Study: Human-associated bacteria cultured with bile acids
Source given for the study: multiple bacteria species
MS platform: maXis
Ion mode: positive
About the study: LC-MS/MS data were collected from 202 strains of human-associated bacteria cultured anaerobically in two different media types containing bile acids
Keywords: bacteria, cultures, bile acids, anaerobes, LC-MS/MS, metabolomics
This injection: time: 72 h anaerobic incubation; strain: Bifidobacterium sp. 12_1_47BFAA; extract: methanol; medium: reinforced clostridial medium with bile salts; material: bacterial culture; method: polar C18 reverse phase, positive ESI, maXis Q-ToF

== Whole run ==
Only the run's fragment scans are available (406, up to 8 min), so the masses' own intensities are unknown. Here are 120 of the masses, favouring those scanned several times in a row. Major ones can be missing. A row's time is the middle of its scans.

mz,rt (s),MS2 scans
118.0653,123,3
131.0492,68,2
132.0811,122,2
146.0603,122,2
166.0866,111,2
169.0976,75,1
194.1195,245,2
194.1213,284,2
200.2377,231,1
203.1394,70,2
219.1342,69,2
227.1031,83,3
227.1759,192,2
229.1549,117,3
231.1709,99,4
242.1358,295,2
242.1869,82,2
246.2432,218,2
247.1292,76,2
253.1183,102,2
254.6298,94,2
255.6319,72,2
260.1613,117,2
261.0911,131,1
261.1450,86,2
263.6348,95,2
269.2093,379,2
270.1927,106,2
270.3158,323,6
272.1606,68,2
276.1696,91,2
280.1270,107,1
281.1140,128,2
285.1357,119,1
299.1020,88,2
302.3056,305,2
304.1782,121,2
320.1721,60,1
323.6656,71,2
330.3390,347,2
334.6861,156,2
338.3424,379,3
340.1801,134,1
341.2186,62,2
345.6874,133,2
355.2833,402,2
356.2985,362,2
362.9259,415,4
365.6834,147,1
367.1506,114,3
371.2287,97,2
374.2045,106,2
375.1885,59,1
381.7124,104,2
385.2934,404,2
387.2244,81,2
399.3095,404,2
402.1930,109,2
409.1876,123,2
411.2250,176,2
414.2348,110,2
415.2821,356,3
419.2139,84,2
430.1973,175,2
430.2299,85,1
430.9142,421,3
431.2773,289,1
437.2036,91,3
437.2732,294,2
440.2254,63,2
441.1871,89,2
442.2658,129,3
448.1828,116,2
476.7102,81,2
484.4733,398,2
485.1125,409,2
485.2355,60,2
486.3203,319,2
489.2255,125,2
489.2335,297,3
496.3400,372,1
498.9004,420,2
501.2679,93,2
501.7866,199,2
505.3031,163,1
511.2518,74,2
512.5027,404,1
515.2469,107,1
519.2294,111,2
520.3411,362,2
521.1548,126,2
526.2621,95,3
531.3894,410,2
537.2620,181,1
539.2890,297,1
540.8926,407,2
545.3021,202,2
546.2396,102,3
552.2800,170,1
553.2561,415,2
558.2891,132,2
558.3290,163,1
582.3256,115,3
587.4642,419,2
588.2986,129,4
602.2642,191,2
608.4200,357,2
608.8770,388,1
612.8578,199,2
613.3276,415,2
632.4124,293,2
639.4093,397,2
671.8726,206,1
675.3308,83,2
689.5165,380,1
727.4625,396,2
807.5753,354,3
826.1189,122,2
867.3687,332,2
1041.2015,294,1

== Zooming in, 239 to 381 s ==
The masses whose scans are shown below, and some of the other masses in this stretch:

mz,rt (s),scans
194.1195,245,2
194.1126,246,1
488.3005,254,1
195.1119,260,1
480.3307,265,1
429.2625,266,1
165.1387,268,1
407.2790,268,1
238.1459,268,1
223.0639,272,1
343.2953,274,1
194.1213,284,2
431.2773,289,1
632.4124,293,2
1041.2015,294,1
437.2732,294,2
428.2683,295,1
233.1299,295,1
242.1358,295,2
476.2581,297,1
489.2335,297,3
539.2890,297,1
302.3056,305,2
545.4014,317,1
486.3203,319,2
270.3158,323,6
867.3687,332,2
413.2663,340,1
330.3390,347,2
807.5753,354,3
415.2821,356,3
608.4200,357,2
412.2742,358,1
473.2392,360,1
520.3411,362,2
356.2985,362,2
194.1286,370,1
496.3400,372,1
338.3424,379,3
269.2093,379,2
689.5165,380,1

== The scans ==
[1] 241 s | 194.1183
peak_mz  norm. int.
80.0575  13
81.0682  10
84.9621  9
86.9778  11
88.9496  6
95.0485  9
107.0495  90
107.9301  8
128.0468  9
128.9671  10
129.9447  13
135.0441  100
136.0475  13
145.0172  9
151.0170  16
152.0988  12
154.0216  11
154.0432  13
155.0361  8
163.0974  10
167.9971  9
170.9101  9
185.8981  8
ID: Ion formula C11H16NO2+; adduct and structure open. A better scan would help confirm this.
Structure candidates, most likely first:
  (4-carboxyphenyl)methyl-trimethylazanium, C[N+](C)(C)Cc1ccc(C(=O)O)cc1 as [M]+, p=0.11
  2-phenyl-2-(trimethylazaniumyl)acetate, C[N+](C)(C)C(C(=O)[O-])c1ccccc1 as [M+H]+, p=0.03
  C[N+](C)(C)CC(=O)c1ccc(O)cc1 as [M]+ (in silico), p=0.03
  other, p=0.83
Peak assignments:
  95.0485 C6H7O+ loss of C5H9NO
  107.0495 C7H7O+ loss of C4H9NO
  135.0441 C8H7O2+ loss of C3H9N

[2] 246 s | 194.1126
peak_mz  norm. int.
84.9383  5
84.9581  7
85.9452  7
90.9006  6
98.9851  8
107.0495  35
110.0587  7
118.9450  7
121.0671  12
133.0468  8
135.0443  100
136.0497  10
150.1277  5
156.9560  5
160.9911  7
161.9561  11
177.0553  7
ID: No formula scored well. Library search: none.

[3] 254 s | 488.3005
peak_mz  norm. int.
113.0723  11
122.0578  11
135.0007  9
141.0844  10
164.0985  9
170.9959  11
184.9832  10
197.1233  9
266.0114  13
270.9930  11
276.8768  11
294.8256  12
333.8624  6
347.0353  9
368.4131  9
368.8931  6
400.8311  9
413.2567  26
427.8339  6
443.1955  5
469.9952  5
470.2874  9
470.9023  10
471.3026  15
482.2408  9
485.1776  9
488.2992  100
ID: Ion formula C26H43NNaO6+; adduct and structure open. A better scan would help confirm this.

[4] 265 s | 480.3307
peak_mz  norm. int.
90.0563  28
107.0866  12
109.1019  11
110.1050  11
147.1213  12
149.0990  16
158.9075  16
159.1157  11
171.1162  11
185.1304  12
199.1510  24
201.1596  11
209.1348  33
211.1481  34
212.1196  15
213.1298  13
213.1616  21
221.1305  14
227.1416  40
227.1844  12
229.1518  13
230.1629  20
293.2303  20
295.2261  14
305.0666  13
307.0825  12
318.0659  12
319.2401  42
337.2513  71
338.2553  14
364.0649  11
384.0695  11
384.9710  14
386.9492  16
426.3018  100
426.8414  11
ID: Ion formula C27H46NO6+; adduct and structure open. A better scan would help confirm this.

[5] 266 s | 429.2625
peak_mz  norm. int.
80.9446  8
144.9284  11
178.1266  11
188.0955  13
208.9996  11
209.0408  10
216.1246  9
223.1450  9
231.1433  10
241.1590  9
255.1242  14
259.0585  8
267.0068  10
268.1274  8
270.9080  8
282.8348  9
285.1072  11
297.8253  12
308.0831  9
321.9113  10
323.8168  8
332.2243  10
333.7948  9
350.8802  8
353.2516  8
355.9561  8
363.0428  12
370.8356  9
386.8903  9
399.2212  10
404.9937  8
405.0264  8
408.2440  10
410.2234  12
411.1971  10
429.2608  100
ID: Ion formula C24H38NaO5+; adduct and structure open. A better scan would help confirm this.

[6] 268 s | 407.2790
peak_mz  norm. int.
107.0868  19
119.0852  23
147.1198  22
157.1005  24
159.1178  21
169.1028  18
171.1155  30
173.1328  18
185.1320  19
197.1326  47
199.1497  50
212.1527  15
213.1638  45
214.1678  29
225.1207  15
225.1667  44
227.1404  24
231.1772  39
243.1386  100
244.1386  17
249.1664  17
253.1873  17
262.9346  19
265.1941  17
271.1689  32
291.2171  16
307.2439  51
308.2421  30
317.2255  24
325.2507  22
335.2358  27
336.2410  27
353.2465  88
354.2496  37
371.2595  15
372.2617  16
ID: Ion formula C24H39O5+; adduct and structure open. A better scan would help confirm this.

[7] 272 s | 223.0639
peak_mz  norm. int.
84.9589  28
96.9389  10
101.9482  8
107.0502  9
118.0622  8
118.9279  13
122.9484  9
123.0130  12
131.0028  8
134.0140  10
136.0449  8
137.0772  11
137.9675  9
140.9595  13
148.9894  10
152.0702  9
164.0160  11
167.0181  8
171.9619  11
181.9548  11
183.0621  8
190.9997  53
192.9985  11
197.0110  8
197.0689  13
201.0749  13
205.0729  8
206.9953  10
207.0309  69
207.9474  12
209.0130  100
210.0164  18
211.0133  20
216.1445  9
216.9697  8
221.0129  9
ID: Ion formula probably C9H19S3+. A better scan would help confirm this. Some main peaks are unassigned, so the spectrum may be mixed.

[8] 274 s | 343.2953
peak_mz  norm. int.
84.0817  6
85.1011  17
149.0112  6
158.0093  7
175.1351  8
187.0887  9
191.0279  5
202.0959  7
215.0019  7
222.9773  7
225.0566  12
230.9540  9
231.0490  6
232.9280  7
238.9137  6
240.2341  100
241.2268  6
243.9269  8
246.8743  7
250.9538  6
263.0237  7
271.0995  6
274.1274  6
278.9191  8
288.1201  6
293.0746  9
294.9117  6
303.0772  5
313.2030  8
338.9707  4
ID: Ion formula probably C19H39N2O3+.

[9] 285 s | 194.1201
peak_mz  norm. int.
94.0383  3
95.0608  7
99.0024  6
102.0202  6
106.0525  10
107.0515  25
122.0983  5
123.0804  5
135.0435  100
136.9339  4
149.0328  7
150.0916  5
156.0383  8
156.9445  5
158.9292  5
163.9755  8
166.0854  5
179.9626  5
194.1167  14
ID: No formula scored well. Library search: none.

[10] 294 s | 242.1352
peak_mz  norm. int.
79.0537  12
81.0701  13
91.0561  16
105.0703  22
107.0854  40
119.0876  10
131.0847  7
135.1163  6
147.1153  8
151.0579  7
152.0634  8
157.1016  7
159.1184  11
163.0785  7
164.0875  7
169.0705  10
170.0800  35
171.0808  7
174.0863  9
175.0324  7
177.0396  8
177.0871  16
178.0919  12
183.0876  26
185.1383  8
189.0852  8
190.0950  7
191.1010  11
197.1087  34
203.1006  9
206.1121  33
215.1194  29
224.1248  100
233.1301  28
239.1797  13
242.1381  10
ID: Precursor loses H2O to 224.1248. No formula scored well. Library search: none.

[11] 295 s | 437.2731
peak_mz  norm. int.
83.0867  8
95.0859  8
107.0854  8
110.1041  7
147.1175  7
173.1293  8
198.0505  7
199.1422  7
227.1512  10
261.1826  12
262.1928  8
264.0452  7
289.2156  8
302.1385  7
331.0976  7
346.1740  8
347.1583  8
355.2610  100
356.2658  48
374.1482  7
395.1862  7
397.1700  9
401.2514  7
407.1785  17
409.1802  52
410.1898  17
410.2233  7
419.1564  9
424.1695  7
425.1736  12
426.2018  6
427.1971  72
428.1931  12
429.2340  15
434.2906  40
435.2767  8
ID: Ion formula probably C25H41O4S+. A better scan would help confirm this. Some main peaks are unassigned, so the spectrum may be mixed.

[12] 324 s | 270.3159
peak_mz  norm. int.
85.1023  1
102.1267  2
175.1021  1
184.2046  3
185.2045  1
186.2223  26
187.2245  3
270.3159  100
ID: Ion formula C18H40N+; adduct and structure open. A better scan would help confirm this.
Peak assignments:
  85.1023 C6H13+
  186.2223 C12H28N+ loss of C6H12
  270.3159 C18H40N+ (precursor)

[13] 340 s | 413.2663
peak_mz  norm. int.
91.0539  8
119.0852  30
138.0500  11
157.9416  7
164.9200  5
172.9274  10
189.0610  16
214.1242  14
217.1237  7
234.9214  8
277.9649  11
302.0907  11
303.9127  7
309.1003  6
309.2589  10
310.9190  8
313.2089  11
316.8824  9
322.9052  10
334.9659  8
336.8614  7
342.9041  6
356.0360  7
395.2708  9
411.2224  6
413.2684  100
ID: Ion formula probably C24H38NaO4+. A better scan would help confirm this.

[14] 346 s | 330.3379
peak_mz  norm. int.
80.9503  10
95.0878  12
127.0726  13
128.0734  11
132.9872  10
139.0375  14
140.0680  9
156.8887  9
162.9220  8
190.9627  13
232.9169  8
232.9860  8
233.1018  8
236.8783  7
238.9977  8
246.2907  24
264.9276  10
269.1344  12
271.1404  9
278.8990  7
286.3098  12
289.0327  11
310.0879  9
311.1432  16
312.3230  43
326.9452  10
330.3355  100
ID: Ion formula C20H44NO2+; adduct and structure open. A better scan would help confirm this.

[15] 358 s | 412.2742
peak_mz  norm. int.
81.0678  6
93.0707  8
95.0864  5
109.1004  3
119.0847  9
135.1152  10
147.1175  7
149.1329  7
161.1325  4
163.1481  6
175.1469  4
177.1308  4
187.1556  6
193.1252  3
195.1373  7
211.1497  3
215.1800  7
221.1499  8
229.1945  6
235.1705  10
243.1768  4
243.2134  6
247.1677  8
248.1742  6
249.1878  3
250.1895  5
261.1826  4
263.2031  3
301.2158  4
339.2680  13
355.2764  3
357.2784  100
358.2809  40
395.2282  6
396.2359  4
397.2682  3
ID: Small ions: 163.1481 C12H19+, 149.1329 C11H17+, 147.1175 C11H15+. No formula scored well. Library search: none.

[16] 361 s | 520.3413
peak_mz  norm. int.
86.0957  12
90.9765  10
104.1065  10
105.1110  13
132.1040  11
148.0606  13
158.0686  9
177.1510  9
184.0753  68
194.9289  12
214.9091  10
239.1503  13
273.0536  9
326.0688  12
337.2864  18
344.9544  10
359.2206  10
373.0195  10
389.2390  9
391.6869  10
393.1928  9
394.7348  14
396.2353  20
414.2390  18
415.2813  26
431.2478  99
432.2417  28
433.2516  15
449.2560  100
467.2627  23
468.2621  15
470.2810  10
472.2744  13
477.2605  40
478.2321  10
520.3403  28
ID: Ion formula C26H51NO7P+; adduct and structure open. A better scan would help confirm this. Some main peaks are unassigned, so the spectrum may be mixed.

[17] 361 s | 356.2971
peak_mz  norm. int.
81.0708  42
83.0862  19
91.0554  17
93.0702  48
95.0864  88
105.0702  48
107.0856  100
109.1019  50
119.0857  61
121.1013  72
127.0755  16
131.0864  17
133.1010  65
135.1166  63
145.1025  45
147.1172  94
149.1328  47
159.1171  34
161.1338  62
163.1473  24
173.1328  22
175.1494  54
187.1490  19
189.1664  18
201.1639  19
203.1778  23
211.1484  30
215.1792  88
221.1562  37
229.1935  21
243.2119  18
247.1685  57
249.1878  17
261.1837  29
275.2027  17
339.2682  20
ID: Small ions: 173.1328 C13H17+, 149.1328 C11H17+, 147.1172 C11H15+, 135.1166 C10H15+, 133.1010 C10H13+, 127.0755 C7H11O2+, 121.1013 C9H13+, 119.0857 C9H11+, 107.0856 C8H11+, 105.0702 C8H9+, 93.0702 C7H9+. No formula scored well. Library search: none.

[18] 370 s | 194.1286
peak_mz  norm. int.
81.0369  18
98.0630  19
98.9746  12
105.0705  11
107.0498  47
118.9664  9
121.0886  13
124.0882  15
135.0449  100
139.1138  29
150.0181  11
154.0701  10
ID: Ion formula probably C10H16N3O+. This spectrum alone may not be enough to confirm it. Some main peaks are unassigned, so the spectrum may be mixed.

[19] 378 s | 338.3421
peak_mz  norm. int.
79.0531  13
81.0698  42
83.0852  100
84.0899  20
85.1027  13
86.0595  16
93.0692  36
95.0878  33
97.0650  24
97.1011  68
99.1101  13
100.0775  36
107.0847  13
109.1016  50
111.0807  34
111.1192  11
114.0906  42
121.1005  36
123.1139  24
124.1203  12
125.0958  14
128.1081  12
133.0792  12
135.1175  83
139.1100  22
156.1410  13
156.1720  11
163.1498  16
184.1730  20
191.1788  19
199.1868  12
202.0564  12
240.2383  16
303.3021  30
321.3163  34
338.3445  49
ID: Likely formula C22H43NO ([M+H]+, ion C22H44NO+). Likely class: Fatty Acyls.
Peak assignments:
  81.0698 C6H9+
  83.0852 C6H11+
  86.0595 C4H8NO+
  93.0692 C7H9+
  97.0650 C6H9O+
  97.1011 C7H13+
  107.0847 C8H11+
  109.1016 C8H13+
  111.0807 C7H11O+
  114.0906 C6H12NO+
  121.1005 C9H13+
  125.0958 C8H13O+
  128.1081 C7H14NO+
  135.1175 C10H15+
  321.3163 C22H41O+ loss of NH3
  338.3445 C22H44NO+ (precursor)

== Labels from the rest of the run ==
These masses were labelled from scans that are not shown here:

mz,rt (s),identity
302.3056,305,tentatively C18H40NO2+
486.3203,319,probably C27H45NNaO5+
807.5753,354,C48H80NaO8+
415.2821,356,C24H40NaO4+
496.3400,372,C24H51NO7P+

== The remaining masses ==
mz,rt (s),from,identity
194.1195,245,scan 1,probably C11H16NO2+
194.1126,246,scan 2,unlabelled
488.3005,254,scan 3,probably C26H43NNaO6+
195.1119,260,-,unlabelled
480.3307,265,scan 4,probably C27H46NO6+
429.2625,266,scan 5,probably C24H38NaO5+
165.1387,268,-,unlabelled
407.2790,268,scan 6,probably C24H39O5+
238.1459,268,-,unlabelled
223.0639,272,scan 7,tentatively C9H19S3+ (the spectrum may be mixed)
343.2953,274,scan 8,tentatively C19H39N2O3+
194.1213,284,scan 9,unlabelled
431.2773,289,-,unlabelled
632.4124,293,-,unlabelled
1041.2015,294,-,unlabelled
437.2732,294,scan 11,tentatively C25H41O4S+ (the spectrum may be mixed)
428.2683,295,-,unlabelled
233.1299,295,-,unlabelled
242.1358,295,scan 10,unlabelled
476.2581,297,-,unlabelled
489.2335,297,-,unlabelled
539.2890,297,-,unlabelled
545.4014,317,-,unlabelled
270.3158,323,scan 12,probably C18H40N+
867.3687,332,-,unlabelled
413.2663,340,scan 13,tentatively C24H38NaO4+
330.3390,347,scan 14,probably C20H44NO2+
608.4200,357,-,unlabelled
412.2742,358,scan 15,unlabelled
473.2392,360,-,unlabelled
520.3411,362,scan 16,probably C26H51NO7P+ (the spectrum may be mixed)
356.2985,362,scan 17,unlabelled
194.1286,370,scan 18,tentatively C10H16N3O+ (the spectrum may be mixed)
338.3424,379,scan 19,probably C22H43NO [M+H]+
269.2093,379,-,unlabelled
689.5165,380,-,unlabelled